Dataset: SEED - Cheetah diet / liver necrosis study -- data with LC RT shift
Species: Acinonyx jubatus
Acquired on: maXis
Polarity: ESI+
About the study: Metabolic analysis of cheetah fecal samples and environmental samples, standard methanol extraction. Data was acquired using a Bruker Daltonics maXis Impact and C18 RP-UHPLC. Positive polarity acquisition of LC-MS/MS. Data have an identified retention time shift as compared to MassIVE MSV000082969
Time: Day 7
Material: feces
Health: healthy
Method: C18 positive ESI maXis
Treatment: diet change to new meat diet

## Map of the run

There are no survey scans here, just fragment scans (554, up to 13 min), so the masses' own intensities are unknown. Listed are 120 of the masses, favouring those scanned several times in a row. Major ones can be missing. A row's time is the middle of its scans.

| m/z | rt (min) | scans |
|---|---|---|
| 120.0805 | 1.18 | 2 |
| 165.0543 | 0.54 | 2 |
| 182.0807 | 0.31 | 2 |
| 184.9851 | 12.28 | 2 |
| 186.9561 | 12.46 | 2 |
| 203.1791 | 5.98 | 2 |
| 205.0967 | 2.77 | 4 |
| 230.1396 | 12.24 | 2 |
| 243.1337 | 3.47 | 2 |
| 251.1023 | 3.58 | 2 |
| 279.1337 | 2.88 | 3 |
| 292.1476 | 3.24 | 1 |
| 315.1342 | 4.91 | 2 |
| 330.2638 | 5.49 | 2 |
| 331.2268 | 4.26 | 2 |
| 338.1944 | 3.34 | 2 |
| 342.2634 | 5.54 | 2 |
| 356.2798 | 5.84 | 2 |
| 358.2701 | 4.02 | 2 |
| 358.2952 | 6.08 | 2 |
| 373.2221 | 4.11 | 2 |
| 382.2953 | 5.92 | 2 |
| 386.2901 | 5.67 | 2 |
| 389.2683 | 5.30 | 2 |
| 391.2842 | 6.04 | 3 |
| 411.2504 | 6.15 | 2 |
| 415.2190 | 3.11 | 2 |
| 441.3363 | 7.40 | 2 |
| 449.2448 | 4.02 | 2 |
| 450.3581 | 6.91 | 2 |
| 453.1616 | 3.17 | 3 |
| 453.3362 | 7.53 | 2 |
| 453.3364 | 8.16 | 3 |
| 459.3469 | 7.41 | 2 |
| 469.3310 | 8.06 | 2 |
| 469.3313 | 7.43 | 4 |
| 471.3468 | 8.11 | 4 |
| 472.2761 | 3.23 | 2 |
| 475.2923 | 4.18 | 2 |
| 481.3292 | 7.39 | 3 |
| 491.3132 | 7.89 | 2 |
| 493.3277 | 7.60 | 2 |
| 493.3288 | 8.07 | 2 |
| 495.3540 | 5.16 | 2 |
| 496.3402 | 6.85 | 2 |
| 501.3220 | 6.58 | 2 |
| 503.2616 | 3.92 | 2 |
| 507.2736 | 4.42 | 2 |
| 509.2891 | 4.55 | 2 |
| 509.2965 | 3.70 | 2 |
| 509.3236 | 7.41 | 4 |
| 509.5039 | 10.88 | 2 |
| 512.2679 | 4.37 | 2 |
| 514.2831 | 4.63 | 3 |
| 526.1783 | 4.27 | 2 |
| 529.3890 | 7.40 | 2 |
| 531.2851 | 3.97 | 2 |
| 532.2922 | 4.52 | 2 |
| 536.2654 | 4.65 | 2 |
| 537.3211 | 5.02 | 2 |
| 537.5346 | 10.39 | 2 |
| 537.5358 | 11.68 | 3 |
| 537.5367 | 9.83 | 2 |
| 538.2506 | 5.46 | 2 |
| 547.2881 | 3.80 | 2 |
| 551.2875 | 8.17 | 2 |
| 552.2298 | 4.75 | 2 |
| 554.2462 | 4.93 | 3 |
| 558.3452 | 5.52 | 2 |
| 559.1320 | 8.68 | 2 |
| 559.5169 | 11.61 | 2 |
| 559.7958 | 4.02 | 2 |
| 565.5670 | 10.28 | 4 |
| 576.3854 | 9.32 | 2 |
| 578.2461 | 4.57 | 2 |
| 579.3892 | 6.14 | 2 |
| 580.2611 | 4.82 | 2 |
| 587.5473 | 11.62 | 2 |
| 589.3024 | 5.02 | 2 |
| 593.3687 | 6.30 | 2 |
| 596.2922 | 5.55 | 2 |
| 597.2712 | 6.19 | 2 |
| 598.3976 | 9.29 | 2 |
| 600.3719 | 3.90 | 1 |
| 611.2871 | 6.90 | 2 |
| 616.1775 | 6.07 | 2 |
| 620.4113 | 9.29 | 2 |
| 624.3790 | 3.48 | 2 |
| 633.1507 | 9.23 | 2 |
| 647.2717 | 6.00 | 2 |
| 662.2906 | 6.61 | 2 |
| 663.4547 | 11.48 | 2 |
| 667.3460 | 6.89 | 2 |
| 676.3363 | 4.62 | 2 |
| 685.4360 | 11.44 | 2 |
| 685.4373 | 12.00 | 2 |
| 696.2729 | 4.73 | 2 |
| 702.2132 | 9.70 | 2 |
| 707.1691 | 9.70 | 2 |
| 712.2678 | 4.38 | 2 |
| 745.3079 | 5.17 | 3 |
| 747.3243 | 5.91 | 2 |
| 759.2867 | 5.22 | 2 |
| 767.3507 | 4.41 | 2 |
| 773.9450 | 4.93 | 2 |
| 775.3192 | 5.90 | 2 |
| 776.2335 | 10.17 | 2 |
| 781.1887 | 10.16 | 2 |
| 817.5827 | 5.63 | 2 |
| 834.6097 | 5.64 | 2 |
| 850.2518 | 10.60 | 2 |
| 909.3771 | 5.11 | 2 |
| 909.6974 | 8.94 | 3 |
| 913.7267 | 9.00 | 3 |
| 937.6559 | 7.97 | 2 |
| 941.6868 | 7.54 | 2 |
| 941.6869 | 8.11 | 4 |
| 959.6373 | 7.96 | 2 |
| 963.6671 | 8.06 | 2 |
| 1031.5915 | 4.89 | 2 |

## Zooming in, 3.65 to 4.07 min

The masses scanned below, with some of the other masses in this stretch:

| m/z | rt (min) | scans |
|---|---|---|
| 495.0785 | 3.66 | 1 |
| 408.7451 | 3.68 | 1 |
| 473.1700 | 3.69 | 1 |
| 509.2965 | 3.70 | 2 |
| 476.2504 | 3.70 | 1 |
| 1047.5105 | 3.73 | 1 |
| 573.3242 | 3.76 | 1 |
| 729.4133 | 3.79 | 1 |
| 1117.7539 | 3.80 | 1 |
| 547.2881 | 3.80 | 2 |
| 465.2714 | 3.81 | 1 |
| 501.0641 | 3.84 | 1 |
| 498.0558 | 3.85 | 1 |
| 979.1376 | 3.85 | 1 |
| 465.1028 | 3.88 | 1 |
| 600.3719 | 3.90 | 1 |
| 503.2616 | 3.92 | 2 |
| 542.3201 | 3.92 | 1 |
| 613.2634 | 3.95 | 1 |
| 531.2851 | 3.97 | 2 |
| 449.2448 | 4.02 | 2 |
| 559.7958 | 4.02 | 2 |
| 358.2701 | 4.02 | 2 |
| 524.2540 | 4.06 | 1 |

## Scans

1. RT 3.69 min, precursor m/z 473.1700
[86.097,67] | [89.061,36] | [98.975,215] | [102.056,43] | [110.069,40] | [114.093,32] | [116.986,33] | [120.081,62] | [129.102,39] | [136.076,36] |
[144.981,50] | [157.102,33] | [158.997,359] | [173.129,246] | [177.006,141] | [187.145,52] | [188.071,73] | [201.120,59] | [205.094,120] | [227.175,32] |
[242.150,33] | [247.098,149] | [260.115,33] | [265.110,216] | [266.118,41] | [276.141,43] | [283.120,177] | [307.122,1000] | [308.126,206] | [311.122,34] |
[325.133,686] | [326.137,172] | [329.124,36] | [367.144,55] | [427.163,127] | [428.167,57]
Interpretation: Neutral losses: CH2O2 to 427.163. Fragments with one fitting formula: 173.129 C8H17N2O2+, 120.081 C8H10N+. Tentative formulas, best first: C19H29N4O8S+ 0.28. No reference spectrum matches.

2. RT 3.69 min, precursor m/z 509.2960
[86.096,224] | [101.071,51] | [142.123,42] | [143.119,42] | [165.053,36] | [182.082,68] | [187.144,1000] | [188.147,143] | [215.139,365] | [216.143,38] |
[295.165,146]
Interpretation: C25H41N4O7+; most likely C25H40N4O7 as [M+H]+. No structure assigned. Confidence 0.99. Class: Polypeptides.
Candidates for C25H40N4O7 [M+H]+, with the chance of each: 7% CCC(C)C(NC(=O)C(N)C(C)O)C(=O)NC(CC(C)C)C(=O)NC(Cc1ccc(O)cc1)C(=O)O (in silico); 4% CC(C)CC(NC(=O)C(CC(C)C)NC(=O)C(N)C(C)O)C(=O)NC(Cc1ccc(O)cc1)C(=O)O (in silico); 89% not listed
Fragment ions: 86.096 C5H12N+; 101.071 C4H9N2O+; 142.123 C8H16NO+; 182.082 C9H12NO3+; 187.144 C9H19N2O2+; 215.139 C10H19N2O3+; 295.165 C15H23N2O4+

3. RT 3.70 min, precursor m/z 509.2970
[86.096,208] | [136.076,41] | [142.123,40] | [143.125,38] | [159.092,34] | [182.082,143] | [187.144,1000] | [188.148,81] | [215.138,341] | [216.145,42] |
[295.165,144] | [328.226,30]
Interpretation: C25H41N4O7+; most likely C25H40N4O7 as [M+H]+. No structure assigned. Confidence 0.97. Class: Polypeptides.
Candidates for C25H40N4O7 [M+H]+, with the chance of each: 7% CCC(C)C(NC(=O)C(N)C(C)O)C(=O)NC(CC(C)C)C(=O)NC(Cc1ccc(O)cc1)C(=O)O (in silico); 4% CC(C)CC(NC(=O)C(CC(C)C)NC(=O)C(N)C(C)O)C(=O)NC(Cc1ccc(O)cc1)C(=O)O (in silico); 89% not listed
Fragment ions: 86.096 C5H12N+; 136.076 C8H10NO+; 142.123 C8H16NO+; 182.082 C9H12NO3+; 187.144 C9H19N2O2+; 215.138 C10H19N2O3+; 295.165 C15H23N2O4+

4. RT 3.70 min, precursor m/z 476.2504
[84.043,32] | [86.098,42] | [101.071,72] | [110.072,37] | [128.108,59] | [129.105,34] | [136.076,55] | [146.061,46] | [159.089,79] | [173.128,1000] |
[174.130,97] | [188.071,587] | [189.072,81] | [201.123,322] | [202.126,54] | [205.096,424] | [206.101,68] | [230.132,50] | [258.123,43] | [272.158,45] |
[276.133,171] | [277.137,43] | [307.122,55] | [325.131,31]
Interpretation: C23H34N5O6+; most likely C23H33N5O6 as [M+H]+. No structure assigned. Confidence 0.98. Class: Polypeptides.
Candidates for C23H33N5O6 [M+H]+, with the chance of each: 8% CC(C)CC(NC(=O)C(N)CO)C(=O)NC(C)C(=O)NC(Cc1c[nH]c2ccccc12)C(=O)O (in silico); 3% CCC(C)C(NC(=O)C(N)CO)C(=O)NC(C)C(=O)NC(Cc1c[nH]c2ccccc12)C(=O)O (in silico); 89% not listed
Fragment ions: 101.071 C4H9N2O+; 136.076 C8H10NO+; 173.128 C8H17N2O2+; 188.071 C11H10NO2+; 201.123 C9H17N2O3+; 205.096 C11H13N2O2+; 258.123 C14H16N3O2+; 276.133 C14H18N3O3+

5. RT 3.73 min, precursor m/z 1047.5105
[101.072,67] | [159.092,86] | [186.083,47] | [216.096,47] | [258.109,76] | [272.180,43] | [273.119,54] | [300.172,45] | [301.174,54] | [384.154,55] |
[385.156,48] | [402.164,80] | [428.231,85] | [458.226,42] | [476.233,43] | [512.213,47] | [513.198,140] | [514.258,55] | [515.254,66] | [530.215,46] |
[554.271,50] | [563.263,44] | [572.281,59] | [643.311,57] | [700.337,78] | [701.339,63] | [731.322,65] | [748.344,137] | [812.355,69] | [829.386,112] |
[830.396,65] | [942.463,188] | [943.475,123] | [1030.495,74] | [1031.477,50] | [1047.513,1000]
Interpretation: [M+Na]+ of C50H68N14O10; a weak lead is Bremelanotide, CCCCC(NC(C)=O)C(=O)NC1CC(=O)NCCCCC(C(=O)O)NC(=O)C(Cc2c[nH]c3ccccc23)NC(=O)C(CCCNC(=N)N)NC(=O)C(Cc2ccccc2)NC(=O)C(Cc2cnc[nH]2)NC1=O or something close to it. This scan alone may not settle the call. Confidence 0.54.
Fragment ions: 159.092 C10H11N2+; 272.180 C8H23N7NaO2+; 942.463 C44H63N12NaO10+•; 1031.477 C49H64N14NaO10+ (loss of CH4); 1047.513 C50H68N14NaO10+ precursor

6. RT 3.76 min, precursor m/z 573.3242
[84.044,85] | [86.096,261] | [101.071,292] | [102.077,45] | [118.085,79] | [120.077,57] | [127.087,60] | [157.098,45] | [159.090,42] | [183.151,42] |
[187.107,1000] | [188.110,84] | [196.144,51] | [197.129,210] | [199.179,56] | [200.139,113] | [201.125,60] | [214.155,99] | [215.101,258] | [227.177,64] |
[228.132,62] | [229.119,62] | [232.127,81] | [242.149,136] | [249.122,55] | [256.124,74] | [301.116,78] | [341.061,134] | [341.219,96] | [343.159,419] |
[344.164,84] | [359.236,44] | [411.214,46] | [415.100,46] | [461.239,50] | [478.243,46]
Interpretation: C25H45N6O9+; most likely C25H44N6O9 as [M+H]+. No structure assigned. Confidence 0.88. Class: Carboxylic acids and derivatives.
Candidates for C25H44N6O9 [M+H]+, with the chance of each: 7% CC(C)CC(NC(=O)C(CCC(N)=O)NC(=O)C(NC(=O)C(N)CC(=O)O)C(C)C)C(=O)NC(C(=O)O)C(C)C (in silico); 4% CCC(C)C(NC(=O)C(CCC(N)=O)NC(=O)C(NC(=O)C(N)CC(=O)O)C(C)C)C(=O)NC(C(=O)O)C(C)C (in silico); 89% not listed
Fragment ions: 84.044 C4H6NO+; 86.096 C5H12N+; 101.071 C4H9N2O+; 118.085 C5H12NO2+; 120.077 C3H10N3O2+; 127.087 C6H11N2O+; 187.107 C8H15N2O3+; 196.144 C10H18N3O+; 200.139 C9H18N3O2+; 214.155 C10H20N3O2+; 215.101 C7H13N5O3+•; 242.149 C11H20N3O3+; 461.239 C23H33N4O6+

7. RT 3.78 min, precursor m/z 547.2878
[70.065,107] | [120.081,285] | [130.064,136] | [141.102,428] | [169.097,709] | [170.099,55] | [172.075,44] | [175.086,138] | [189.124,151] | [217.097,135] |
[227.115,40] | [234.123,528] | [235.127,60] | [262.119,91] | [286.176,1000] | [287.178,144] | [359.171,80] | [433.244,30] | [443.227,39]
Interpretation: C26H39N6O7+; most likely C26H38N6O7 as [M+H]+. No structure assigned. Confidence 0.99. Class: Polypeptides.
Candidates for C26H38N6O7 [M+H]+, with the chance of each: 23% CC(NC(=O)C1CCCN1C(=O)C(Cc1ccccc1)NC(=O)C(N)CC(N)=O)C(=O)NC(C(=O)O)C(C)C (in silico); 77% not listed
Fragment ions: 70.065 C4H8N+; 120.081 C8H10N+; 130.064 C9H8N+; 141.102 C7H13N2O+; 169.097 C8H13N2O2+; 172.075 C11H10NO+; 175.086 C10H11N2O+; 189.124 C8H17N2O3+; 217.097 C12H13N2O2+; 234.123 C12H16N3O2+; 286.176 C13H24N3O4+; 359.171 C18H23N4O4+ (loss of C8H16N2O3)

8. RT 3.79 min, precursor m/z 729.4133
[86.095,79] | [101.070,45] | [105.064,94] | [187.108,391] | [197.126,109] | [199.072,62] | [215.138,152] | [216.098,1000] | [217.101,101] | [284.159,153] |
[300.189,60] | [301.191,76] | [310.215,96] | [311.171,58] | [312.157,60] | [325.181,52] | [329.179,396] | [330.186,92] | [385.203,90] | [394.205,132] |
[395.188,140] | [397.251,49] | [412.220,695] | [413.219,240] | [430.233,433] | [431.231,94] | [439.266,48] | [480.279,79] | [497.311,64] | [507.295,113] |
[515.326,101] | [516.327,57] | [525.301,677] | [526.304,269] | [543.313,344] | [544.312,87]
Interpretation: Ion formula probably C32H57N8O11+. Confidence 0.69.
Fragment ions: 101.070 C4H9N2O+; 187.108 C8H15N2O3+; 199.072 C9H7N6+; 215.138 C10H19N2O3+; 216.098 C8H14N3O4+; 284.159 C13H22N3O4+; 301.191 C18H25N2O2+; 312.157 C15H18N7O+; 325.181 C10H25N6O6+; 329.179 C13H29O9+; 330.186 C11H28N3O8+; 385.203 C12H29N6O8+; 394.205 C17H32NO9+; 395.188 C13H27N6O8+; 412.220 C20H32N2O7+•; 413.219 C24H31NO5+•; 430.233 C23H32N3O5+; 544.312 C27H46NO10+ (loss of C5H11N7O)

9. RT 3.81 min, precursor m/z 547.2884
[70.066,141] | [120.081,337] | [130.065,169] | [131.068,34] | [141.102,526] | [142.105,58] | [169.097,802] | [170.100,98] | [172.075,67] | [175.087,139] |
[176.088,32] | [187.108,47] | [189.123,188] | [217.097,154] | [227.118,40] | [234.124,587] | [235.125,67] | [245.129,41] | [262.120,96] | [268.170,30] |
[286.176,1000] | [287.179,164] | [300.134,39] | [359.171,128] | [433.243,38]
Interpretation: C26H39N6O7+; most likely C26H38N6O7 as [M+H]+. No structure assigned. Confidence 0.99. Class: Polypeptides.
Candidates for C26H38N6O7 [M+H]+, with the chance of each: 23% CC(NC(=O)C1CCCN1C(=O)C(Cc1ccccc1)NC(=O)C(N)CC(N)=O)C(=O)NC(C(=O)O)C(C)C (in silico); 77% not listed
Fragment ions: 70.066 C4H8N+; 120.081 C8H10N+; 130.065 C9H8N+; 141.102 C7H13N2O+; 169.097 C8H13N2O2+; 172.075 C11H10NO+; 187.108 C8H15N2O3+; 189.123 C8H17N2O3+; 217.097 C12H13N2O2+; 234.124 C12H16N3O2+; 245.129 C14H17N2O2+; 286.176 C13H24N3O4+; 359.171 C18H23N4O4+ (loss of C8H16N2O3)

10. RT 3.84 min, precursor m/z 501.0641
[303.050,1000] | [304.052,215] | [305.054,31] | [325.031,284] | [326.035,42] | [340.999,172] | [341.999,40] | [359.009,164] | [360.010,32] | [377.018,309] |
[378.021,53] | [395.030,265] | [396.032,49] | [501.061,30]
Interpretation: [M+Na]+ of C21H18O13; a weak lead is Quercetin-3-O-glucuronide, O=C(O)C1OC(Oc2c(-c3ccc(O)c(O)c3)oc3cc(O)cc(O)c3c2=O)C(O)C(O)C1O or something close to it. Confidence 0.63. Class: Flavonoids.
Candidates for C21H18O13 [M+Na]+, with the chance of each: 30% Quercetin-3-O-glucuronide, O=C(O)C1OC(Oc2c(-c3ccc(O)c(O)c3)oc3cc(O)cc(O)c3c2=O)C(O)C(O)C1O; 7% Hypolaetin 8-glucuronide, O=C(O)C1OC(Oc2c(O)cc(O)c3c(=O)cc(-c4ccc(O)c(O)c4)oc23)C(O)C(O)C1O; 5% O=C(O)C1OC(Oc2cc3oc(-c4ccc(O)c(O)c4)cc(=O)c3c(O)c2O)C(O)C(O)C1O; 58% not listed
Fragment ions: 303.050 C15H11O7+ (loss of C6H7NaO6); 325.031 C15H10NaO7+ (loss of C6H8O6); 501.061 C21H18NaO13+ precursor

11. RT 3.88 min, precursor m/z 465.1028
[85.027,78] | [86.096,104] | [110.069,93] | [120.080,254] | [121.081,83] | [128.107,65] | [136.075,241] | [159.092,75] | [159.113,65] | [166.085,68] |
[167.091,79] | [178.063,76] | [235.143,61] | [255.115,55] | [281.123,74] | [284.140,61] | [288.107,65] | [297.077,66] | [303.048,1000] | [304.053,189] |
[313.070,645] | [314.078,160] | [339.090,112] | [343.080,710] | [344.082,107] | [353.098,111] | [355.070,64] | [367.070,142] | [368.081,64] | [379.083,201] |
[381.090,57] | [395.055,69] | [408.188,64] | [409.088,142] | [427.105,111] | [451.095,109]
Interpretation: Neutral losses: C6H10O5 to 303.048. Fragments with one fitting formula: 159.113 C7H15N2O2+, 128.107 C7H14NO+, 120.080 C8H10N+, 86.096 C5H12N+. Possible markers: 120.080 (phenylalanine immonium). Formula: undetermined. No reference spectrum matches.

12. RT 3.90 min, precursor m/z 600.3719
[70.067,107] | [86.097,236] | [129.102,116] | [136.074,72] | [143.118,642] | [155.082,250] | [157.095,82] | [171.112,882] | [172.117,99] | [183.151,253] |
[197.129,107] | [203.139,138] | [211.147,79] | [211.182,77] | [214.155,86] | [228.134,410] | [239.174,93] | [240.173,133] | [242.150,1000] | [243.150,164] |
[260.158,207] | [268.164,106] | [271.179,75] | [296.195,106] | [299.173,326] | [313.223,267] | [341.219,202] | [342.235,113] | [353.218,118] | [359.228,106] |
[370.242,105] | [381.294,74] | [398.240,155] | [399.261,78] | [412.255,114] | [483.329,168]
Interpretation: C27H50N7O8+; most likely C27H49N7O8 as [M+H]+. No structure assigned. Confidence 0.89.
Fragment ions: 86.097 C5H12N+; 129.102 C6H13N2O+; 143.118 C7H15N2O+; 155.082 C7H11N2O2+; 171.112 C8H15N2O2+; 197.129 C10H17N2O2+; 203.139 C9H19N2O3+; 211.147 C16H19+; 214.155 C10H20N3O2+; 228.134 C10H18N3O3+; 242.150 C11H20N3O3+; 268.164 C11H20N6O2+•; 271.179 C17H23N2O+; 296.195 C13H24N6O2+•; 313.223 C15H29N4O3+; 342.235 C12H32N5O6+; 353.218 C17H29N4O4+; 359.228 C16H31N4O5+; 370.242 C16H36NO8+; 398.240 C18H32N5O5+; 412.255 C19H34N5O5+ (loss of C8H16N2O3); 483.329 C23H43N6O5+ (loss of C4H7NO3)

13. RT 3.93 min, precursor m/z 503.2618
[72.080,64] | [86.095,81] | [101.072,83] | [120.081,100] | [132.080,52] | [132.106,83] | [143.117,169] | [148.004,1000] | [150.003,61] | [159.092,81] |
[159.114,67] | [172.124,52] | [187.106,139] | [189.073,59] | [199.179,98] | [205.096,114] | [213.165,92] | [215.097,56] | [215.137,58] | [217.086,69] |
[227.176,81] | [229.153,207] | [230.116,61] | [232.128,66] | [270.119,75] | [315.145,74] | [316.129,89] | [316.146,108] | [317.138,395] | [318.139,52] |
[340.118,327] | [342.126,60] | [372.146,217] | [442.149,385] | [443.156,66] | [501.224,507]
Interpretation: Ion formula C24H35N6O6+; adduct and structure open. This scan alone may not settle the call.

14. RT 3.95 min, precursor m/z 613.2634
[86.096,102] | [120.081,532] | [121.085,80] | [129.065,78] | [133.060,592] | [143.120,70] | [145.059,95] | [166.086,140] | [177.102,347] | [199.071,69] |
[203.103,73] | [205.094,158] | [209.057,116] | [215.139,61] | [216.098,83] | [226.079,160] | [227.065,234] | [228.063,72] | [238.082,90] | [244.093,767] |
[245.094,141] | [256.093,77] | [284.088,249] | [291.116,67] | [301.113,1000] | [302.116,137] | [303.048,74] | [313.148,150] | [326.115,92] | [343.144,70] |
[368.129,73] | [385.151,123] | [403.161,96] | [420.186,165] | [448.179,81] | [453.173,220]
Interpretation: Ion formula probably C29H37N6O9+. This scan alone may not settle the call. Confidence 0.74.
Fragment ions: 86.096 C5H12N+; 120.081 C8H10N+; 129.065 C5H9N2O2+; 133.060 C4H9N2O3+; 166.086 C9H12NO2+; 177.102 C10H13N2O+; 199.071 C8H11N2O4+; 203.103 C9H11N6+; 215.139 C10H19N2O3+; 216.098 C8H14N3O4+; 227.065 C9H11N2O5+; 238.082 C10H12N3O4+; 244.093 C9H14N3O5+; 256.093 C10H14N3O5+; 284.088 C11H14N3O6+; 291.116 C23H15+; 301.113 C11H17N4O6+; 313.148 C12H25O9+; 385.151 C19H21N4O5+; 403.161 C19H23N4O6+; 420.186 C19H26N5O6+ (loss of C10H11NO3)

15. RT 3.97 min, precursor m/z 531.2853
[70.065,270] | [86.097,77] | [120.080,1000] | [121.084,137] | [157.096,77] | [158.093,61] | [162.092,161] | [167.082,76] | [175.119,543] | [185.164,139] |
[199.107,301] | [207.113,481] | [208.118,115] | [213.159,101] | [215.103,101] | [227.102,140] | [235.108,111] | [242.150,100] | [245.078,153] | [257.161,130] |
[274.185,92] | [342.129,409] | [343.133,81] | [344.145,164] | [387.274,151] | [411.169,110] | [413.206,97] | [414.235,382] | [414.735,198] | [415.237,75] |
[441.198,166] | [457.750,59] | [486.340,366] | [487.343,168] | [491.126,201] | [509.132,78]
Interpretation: Fragments with one fitting formula: 167.082 C8H11N2O2+, 120.080 C8H10N+, 86.097 C5H12N+, 70.065 C4H8N+. Possible markers: 120.080 (phenylalanine immonium), 70.065 (proline immonium). Formula: undetermined. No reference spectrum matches.

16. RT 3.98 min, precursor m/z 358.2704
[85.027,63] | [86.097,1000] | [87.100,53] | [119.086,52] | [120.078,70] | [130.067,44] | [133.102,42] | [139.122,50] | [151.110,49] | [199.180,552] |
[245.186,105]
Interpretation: C18H36N3O4+; most likely C18H35N3O4 as [M+H]+. No structure assigned. Confidence 0.95.
Candidates for C18H35N3O4 [M+H]+, with the chance of each: 15% Leu-leu-leu, CC(C)CC(N)C(=O)NC(CC(C)C)C(=O)NC(CC(C)C)C(=O)O; 4% Ile-Ile-Ile, CCC(C)C(N)C(=O)NC(C(=O)NC(C(=O)O)C(C)CC)C(C)CC; 81% not listed
Fragment ions: 85.027 C4H5O2+; 86.097 C5H12N+; 119.086 C9H11+; 133.102 C10H13+; 139.122 C8H15N2+; 199.180 C11H23N2O+ (loss of C7H13NO3); 245.186 C12H25N2O3+ (loss of C6H11NO)

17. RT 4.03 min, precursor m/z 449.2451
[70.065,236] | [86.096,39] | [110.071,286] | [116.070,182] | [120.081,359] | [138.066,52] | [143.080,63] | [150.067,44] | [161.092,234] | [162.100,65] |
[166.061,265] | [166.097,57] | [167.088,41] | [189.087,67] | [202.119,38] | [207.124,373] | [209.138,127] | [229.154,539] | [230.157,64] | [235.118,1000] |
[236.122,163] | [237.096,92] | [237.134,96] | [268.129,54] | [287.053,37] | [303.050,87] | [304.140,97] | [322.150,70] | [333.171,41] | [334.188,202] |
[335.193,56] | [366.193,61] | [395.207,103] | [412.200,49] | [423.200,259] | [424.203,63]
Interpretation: Probably not a sample metabolite as such: magnesium adduct ion, MgC17H37N4O8+. Confidence 0.81.

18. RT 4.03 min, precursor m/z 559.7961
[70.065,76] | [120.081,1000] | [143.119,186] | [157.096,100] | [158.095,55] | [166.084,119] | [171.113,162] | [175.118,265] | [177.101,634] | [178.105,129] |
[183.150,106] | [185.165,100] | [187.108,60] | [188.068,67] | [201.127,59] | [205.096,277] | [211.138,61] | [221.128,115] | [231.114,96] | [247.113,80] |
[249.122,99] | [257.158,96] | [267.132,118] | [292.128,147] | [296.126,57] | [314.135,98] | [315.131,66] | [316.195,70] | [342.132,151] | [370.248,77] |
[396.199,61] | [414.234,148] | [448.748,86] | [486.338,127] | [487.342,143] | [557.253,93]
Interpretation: Fragments with one fitting formula: 171.113 C8H15N2O2+, 157.096 C7H13N2O2+, 120.081 C8H10N+, 70.065 C4H8N+. Possible markers: 120.081 (phenylalanine immonium). Formula: undetermined. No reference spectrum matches.

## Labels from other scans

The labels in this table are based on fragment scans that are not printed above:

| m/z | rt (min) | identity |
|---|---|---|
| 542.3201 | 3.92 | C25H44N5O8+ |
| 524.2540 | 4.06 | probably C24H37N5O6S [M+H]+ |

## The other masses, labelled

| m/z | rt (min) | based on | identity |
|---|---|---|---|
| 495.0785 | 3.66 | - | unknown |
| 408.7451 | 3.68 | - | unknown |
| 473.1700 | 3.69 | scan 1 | unknown |
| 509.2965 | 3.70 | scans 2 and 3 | probably C25H40N4O7 [M+H]+ |
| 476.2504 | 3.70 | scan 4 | probably C23H33N5O6 [M+H]+ |
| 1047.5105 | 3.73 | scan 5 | tentatively Bremelanotide or an isomer, C50H68N14O10 [M+Na]+ |
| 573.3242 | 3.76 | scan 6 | probably C25H44N6O9 [M+H]+ |
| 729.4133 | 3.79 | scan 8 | tentatively C32H57N8O11+ |
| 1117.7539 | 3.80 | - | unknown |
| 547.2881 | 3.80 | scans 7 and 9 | probably C26H38N6O7 [M+H]+ |
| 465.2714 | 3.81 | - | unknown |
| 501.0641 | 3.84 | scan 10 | tentatively Quercetin-3-O-glucuronide or an isomer, C21H18O13 [M+Na]+ |
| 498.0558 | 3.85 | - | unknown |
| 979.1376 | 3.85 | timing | probably [2M+Na]+ of the molecule that gives 501.0641 (tentatively Quercetin-3-O-glucuronide or an isomer) |
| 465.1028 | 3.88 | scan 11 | unknown |
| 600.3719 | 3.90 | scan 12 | probably C27H49N7O8 [M+H]+ |
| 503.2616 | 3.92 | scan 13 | probably C24H35N6O6+ |
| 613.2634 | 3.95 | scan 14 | tentatively C29H37N6O9+ |
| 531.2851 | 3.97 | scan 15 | unknown |
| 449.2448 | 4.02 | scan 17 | probably a magnesium adduct ion |
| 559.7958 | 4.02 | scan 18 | unknown |
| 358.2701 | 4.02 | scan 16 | probably C18H35N3O4 [M+H]+ |

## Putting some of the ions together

- At 3.84 min, 2 masses probably come from one molecule, tentatively Quercetin-3-O-glucuronide or an isomer (C21H18O13): 501.0641 [M+Na]+ and 979.1376 [2M+Na]+.